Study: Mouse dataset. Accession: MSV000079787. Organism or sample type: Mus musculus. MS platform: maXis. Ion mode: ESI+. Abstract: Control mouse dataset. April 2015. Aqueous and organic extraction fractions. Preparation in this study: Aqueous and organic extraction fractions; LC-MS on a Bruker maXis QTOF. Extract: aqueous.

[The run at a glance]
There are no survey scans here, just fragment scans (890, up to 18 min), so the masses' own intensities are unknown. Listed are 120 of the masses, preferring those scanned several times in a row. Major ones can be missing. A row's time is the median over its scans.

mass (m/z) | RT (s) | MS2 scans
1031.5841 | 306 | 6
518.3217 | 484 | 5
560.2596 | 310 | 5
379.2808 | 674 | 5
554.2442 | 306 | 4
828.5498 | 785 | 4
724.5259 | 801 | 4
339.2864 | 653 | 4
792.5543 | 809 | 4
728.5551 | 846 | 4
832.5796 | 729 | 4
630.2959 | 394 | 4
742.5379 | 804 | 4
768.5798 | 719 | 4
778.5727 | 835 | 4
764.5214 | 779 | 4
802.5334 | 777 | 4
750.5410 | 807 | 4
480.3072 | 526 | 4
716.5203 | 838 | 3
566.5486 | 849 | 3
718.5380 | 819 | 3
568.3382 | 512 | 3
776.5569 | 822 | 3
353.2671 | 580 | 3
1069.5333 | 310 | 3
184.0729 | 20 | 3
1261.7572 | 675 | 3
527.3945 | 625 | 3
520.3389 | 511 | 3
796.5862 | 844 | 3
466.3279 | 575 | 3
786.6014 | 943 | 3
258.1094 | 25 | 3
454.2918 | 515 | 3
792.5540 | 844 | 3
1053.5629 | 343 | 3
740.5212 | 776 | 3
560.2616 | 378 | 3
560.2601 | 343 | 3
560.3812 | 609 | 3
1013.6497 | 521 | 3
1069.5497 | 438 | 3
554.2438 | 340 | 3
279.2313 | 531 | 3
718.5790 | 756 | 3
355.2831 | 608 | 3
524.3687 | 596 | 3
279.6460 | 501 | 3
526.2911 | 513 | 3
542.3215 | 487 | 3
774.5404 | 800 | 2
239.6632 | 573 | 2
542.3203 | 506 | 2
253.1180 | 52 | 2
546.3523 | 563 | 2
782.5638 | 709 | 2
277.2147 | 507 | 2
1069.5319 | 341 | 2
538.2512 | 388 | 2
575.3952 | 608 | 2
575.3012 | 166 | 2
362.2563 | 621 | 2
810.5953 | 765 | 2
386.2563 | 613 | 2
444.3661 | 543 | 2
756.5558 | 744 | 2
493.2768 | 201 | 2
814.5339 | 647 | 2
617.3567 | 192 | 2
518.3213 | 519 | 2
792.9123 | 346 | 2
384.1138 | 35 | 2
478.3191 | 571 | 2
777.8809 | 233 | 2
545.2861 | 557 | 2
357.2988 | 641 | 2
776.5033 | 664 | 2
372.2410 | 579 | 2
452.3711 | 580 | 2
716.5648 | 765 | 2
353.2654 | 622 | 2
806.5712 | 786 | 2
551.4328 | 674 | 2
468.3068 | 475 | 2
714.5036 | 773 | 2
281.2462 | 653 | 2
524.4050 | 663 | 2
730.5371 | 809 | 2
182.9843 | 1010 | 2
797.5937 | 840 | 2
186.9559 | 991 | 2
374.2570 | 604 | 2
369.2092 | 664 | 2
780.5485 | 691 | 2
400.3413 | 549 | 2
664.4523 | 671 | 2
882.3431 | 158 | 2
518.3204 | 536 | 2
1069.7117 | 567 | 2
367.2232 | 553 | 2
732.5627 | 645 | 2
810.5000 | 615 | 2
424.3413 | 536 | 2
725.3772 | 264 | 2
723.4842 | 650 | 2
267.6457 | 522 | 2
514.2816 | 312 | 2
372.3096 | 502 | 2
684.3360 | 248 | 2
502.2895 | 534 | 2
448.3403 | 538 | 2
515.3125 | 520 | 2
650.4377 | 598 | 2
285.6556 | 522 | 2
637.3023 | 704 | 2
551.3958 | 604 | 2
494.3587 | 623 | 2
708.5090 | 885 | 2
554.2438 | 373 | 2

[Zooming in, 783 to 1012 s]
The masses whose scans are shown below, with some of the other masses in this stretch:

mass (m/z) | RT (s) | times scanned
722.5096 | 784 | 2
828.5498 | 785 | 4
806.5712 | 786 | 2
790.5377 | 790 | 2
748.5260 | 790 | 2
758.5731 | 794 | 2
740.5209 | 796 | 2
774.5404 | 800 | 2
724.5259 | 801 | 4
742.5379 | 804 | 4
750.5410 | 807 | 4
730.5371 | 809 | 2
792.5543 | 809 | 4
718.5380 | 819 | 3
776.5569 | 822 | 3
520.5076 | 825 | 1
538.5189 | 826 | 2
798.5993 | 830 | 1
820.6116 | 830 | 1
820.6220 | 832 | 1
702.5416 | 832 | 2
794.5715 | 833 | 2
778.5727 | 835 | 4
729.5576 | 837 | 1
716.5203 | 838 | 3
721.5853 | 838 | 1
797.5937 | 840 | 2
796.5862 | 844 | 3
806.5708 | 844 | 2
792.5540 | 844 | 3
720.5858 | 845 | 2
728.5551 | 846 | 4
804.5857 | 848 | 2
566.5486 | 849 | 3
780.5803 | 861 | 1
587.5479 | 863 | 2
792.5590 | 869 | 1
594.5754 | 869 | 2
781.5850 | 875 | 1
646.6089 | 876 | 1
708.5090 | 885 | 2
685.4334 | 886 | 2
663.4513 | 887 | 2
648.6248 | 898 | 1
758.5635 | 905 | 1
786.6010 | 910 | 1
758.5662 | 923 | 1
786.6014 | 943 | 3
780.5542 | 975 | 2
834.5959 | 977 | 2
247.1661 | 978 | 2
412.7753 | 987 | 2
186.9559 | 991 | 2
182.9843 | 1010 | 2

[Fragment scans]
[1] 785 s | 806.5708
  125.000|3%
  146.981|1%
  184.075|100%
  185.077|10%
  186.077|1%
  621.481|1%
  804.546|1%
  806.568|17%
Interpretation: Ion C46H81NO8P+, likely [M+H]+ of C46H80NO8P; structure open.

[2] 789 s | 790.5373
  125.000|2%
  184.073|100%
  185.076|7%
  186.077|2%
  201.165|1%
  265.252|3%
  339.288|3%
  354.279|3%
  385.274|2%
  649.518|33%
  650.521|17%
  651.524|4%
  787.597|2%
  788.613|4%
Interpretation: Composition C45H77NO8P+; not identified further.
Assigned peaks: m/z 649.518 C43H69O4+; m/z 650.521 C39H73NO4P+

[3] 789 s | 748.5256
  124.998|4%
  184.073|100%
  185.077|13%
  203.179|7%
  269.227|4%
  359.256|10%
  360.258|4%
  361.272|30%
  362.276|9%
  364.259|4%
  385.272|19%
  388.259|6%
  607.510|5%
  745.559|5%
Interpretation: Composition C43H75NO7P+; not identified further. Class: Glycerophospholipids.
Assigned peaks: m/z 203.179 C15H23+; m/z 269.227 C20H29+; m/z 359.256 C23H35O3+; m/z 361.272 C23H37O3+; m/z 607.510 C41H67O3+

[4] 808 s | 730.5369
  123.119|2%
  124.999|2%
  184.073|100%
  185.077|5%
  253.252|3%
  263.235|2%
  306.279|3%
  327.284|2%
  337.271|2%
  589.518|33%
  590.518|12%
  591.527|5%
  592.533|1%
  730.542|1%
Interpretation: Composition C40H77NO8P+; not identified further.
Assigned peaks: m/z 589.518 C38H69O4+; m/z 730.542 precursor

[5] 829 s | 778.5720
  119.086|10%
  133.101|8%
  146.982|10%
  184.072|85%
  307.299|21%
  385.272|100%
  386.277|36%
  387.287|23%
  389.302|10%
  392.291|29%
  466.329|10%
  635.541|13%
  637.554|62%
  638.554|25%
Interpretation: Composition C45H81NO7P+; not identified further.
Assigned peaks: m/z 119.086 C9H11+; m/z 133.101 C10H13+; m/z 146.982 C4H4O4P+; m/z 307.299 C21H39O+; m/z 387.287 C25H39O3+; m/z 389.302 C25H41O3+; m/z 466.329 C23H49NO6P+; m/z 637.554 C43H73O3+

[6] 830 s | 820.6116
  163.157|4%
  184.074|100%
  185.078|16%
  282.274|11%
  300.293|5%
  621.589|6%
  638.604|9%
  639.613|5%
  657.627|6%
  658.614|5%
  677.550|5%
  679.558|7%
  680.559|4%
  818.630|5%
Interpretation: Tentatively the lipid PC O-40:6 (C48H86NO7P, [M+H]+).
Assigned peaks: m/z 621.589 C44H77O+; m/z 638.604 C40H80NO4+; m/z 658.614 C43H80NO3+

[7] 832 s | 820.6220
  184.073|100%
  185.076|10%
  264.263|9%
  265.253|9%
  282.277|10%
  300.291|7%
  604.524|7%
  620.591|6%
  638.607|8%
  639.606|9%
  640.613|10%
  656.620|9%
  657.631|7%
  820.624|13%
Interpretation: ether phosphatidylcholine; PC O-40:6; C48H86NO7P; [M+H]+.
Assigned peaks: m/z 265.253 C18H33O+; m/z 282.277 C18H36NO+; m/z 638.607 C40H80NO4+; m/z 639.606 C44H79O2+

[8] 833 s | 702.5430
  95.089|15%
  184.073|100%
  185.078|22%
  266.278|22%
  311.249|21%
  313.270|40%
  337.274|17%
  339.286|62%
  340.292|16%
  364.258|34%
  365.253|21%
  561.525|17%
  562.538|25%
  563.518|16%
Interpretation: Tentative composition C39H77NO7P+.
Assigned peaks: m/z 313.270 C19H37O3+; m/z 337.274 C21H37O3+; m/z 339.286 C21H39O3+; m/z 364.258 C18H39NO4P+; m/z 561.525 C37H69O3+; m/z 563.518 C33H72O4P+

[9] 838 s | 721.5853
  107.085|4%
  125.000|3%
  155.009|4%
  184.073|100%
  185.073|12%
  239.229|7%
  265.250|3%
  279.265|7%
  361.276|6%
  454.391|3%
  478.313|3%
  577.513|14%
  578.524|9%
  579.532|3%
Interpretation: Tentative composition C39H82N2O7P+.
Assigned peaks: m/z 107.085 C8H11+; m/z 279.265 C19H35O+; m/z 578.524 C33H73NO4P+

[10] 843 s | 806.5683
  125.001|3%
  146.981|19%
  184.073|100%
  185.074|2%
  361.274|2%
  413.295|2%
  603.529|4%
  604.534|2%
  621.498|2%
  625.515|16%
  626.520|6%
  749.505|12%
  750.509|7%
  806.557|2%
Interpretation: Ion C46H81NO8P+, likely [M+H]+ of C46H80NO8P; structure open.
Assigned peaks: m/z 749.505 C43H74O8P+ loss of C3H7N; m/z 750.509 C42H73NO8P+ loss of C4H8; m/z 806.557 precursor

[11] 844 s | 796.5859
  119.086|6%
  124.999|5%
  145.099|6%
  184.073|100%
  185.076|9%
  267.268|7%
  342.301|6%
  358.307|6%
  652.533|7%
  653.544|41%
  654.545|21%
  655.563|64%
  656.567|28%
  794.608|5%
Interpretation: Composition C45H83NO8P+; not identified further.
Assigned peaks: m/z 119.086 C9H11+; m/z 124.999 C2H6O4P+; m/z 145.099 C11H13+; m/z 267.268 C18H35O+; m/z 342.301 C20H40NO3+; m/z 358.307 C24H40NO+; m/z 655.563 C43H75O4+

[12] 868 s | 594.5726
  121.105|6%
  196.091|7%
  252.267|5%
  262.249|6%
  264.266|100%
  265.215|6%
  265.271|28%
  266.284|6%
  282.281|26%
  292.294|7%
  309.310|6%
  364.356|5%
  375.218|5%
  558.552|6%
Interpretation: Tentative composition C38H74NO3+. What was isolated is the M+2 isotope of that ion.

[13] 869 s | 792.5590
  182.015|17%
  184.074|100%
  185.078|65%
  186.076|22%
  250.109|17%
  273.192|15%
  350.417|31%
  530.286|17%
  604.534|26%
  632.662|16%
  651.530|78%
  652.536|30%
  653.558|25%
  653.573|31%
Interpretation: Tentative composition C45H79NO8P+.
Assigned peaks: m/z 250.109 C13H16NO4+; m/z 530.286 C26H45NO8P+

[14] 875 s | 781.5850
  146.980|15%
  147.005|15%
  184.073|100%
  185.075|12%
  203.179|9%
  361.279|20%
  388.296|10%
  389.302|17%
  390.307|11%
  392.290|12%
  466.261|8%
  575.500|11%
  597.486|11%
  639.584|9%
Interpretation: Tentatively the lipid SM 39:5;O3 (C44H81N2O7P, [M+H]+).
Assigned peaks: m/z 147.005 CH8O6P+; m/z 203.179 C15H23+

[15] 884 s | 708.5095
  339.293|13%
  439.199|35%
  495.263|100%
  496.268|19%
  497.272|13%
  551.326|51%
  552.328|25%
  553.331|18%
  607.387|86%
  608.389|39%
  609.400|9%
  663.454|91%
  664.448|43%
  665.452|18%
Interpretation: Losses from the precursor: C2H7N to 663.454.

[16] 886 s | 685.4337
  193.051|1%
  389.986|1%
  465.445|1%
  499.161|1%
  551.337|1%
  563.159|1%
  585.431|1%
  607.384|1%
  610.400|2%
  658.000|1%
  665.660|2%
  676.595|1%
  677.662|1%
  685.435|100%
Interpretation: Composition C42H63NaO4P+; not identified further. Another ion of the same compound would help confirm this.

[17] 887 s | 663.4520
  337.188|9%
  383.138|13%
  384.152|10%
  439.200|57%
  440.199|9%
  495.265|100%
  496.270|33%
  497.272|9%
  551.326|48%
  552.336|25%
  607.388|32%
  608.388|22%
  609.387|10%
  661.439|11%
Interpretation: Formula C42H63O4P, ion [M+H]+. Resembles Tris(2,4-di-tert-butylphenyl)phosphate (CC(C)(C)c1cc(C(C)(C)C)ccc1OP(=O)(Oc1ccc(C(C)(C)C)cc1C(C)(C)C)Oc1ccc(C(C)(C)C)cc1C(C)(C)C) but not peak for peak; possibly an isomer.
Assigned peaks: m/z 383.138 C22H24O4P+; m/z 439.200 C26H32O4P+; m/z 495.265 C30H40O4P+; m/z 551.326 C34H48O4P+; m/z 607.388 C38H56O4P+ loss of C4H8

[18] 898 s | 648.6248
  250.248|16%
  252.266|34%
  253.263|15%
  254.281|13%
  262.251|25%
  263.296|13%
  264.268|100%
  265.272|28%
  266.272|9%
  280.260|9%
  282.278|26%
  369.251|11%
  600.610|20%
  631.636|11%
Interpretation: Fragments are those of a ceramide. Mass fits Cer 18:1;O2/24:1, C42H81NO3, as [M+H]+. Double-bond positions are not determined.
Assigned peaks: m/z 252.266 C17H34N+; m/z 254.281 C17H36N+; m/z 262.251 C18H32N+; m/z 264.268 C18H34N+; m/z 280.260 C18H34NO+; m/z 282.278 C18H36NO+; m/z 600.610 C41H78NO+ loss of CH4O2

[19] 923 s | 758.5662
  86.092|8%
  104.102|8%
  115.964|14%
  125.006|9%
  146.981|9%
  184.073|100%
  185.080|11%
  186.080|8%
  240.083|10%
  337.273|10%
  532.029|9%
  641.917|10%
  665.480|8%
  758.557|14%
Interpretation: Probably PC 34:2, C42H80NO8P, as [M+H]+.
Assigned peaks: m/z 185.080 C9H13O4+; m/z 337.273 C21H37O3+; m/z 758.557 precursor

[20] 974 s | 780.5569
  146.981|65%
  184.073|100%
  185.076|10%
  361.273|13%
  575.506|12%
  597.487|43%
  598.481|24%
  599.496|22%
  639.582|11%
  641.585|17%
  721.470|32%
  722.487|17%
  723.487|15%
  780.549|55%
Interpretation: Probably PC 36:5, C44H78NO8P, as [M+H]+.
Assigned peaks: m/z 361.273 C23H37O3+; m/z 575.506 C37H67O4+; m/z 641.585 C43H77O3+; m/z 721.470 C41H70O8P+ loss of C3H9N; m/z 723.487 C41H72O8P+ loss of C3H7N; m/z 780.549 precursor

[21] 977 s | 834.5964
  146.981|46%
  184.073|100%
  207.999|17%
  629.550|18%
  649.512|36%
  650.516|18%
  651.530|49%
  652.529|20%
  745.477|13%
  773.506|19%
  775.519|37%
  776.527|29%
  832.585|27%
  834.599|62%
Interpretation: Probably PC 40:6, C48H84NO8P, as [M+H]+. A better scan would help confirm this.
Assigned peaks: m/z 207.999 C5H7NO6P+; m/z 629.550 C41H73O4+; m/z 775.519 C45H76O8P+ loss of C3H9N; m/z 834.599 precursor

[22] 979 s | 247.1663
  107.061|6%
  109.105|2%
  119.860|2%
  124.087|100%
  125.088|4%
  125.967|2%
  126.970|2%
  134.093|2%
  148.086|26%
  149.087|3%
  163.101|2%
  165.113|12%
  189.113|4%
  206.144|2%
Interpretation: Tentative composition C12H19N6+.
Assigned peaks: m/z 107.061 C6H7N2+; m/z 124.087 C6H10N3+; m/z 148.086 C8H10N3+ loss of C4H9N3; m/z 165.113 C8H13N4+ loss of C4H6N2; m/z 189.113 C10H13N4+ loss of C2H6N2

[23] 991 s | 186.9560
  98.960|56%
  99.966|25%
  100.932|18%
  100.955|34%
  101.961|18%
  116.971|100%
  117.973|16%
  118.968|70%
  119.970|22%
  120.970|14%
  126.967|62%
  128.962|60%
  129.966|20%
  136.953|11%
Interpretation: Reads as inorganic or metal-containing ion. A better scan would help confirm this.

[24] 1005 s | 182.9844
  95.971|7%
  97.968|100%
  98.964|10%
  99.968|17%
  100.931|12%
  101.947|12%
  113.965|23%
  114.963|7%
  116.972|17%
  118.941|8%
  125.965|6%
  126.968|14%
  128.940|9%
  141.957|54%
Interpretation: Reads as inorganic or metal-containing ion.

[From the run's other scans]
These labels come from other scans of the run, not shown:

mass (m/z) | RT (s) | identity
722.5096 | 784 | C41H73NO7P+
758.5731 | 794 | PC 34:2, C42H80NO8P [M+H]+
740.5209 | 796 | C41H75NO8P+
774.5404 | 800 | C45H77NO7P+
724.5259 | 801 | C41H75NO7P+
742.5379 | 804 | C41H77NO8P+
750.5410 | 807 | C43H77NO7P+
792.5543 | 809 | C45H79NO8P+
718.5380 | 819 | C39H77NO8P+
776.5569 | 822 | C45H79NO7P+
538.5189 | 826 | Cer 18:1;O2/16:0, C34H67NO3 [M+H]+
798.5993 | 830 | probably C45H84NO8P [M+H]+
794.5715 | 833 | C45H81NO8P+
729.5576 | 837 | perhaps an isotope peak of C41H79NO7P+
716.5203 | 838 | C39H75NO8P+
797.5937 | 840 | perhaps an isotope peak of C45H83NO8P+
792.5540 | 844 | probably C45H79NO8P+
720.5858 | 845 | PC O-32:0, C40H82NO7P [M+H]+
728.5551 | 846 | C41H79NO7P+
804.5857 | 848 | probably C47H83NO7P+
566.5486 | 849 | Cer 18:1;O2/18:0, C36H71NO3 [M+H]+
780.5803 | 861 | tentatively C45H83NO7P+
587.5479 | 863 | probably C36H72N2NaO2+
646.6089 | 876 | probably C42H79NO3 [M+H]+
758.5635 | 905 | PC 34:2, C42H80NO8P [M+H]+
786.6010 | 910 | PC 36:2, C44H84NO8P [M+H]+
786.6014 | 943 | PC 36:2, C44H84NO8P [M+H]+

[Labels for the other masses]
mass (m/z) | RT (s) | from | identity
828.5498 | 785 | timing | probably [M+Na]+ of the molecule that gives 806.5712 (C46H80NO8P)
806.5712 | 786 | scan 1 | probably C46H80NO8P [M+H]+
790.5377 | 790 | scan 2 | C45H77NO8P+
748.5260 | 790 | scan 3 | C43H75NO7P+
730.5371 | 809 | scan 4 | C40H77NO8P+
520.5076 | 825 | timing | probably [M+H-H2O]+ of the molecule that gives 538.5189 (Cer 18:1;O2/16:0)
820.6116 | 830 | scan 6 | tentatively PC O-40:6, C48H86NO7P [M+H]+
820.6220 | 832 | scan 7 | PC O-40:6, C48H86NO7P [M+H]+
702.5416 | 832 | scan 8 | tentatively C39H77NO7P+
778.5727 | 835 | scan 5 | C45H81NO7P+
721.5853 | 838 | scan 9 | tentatively C39H82N2O7P+
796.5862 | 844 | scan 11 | C45H83NO8P+
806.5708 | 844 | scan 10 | probably C46H80NO8P [M+H]+
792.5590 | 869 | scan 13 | tentatively C45H79NO8P+
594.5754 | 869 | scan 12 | perhaps an isotope peak of C38H74NO3+
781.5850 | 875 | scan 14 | tentatively SM 39:5;O3, C44H81N2O7P [M+H]+
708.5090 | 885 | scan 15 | unlabelled
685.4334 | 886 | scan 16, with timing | probably [M+Na]+ of the molecule that gives 663.4513 (tentatively Tris(2,4-di-tert-butylphenyl)phosphate or an isomer), usually a lab contaminant
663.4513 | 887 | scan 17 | tentatively Tris(2,4-di-tert-butylphenyl)phosphate or an isomer, C42H63O4P [M+H]+, usually a lab contaminant
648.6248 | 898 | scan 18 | Cer 18:1;O2/24:1, C42H81NO3 [M+H]+
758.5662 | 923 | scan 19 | likely PC 34:2, C42H80NO8P [M+H]+
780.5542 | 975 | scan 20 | likely PC 36:5, C44H78NO8P [M+H]+
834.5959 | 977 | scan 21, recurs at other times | likely PC 40:6, C48H84NO8P [M+H]+ (perhaps background, or a peak's tail)
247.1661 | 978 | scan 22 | tentatively C12H19N6+
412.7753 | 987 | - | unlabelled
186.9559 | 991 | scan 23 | probably an inorganic or metal-containing ion
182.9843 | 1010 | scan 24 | probably an inorganic or metal-containing ion

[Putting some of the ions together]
- At 786 s, 2 masses probably come from one molecule, C46H80NO8P: 806.5712 [M+H]+ and 828.5498 [M+Na]+.
- At 826 s, 2 masses probably come from one molecule, Cer 18:1;O2/16:0 (C34H67NO3): 538.5189 [M+H]+ and 520.5076 [M+H-H2O]+.
- At 887 s, 2 masses probably come from one molecule, tentatively Tris(2,4-di-tert-butylphenyl)phosphate or an isomer (C42H63O4P), usually a lab contaminant: 663.4513 [M+H]+ and 685.4334 [M+Na]+.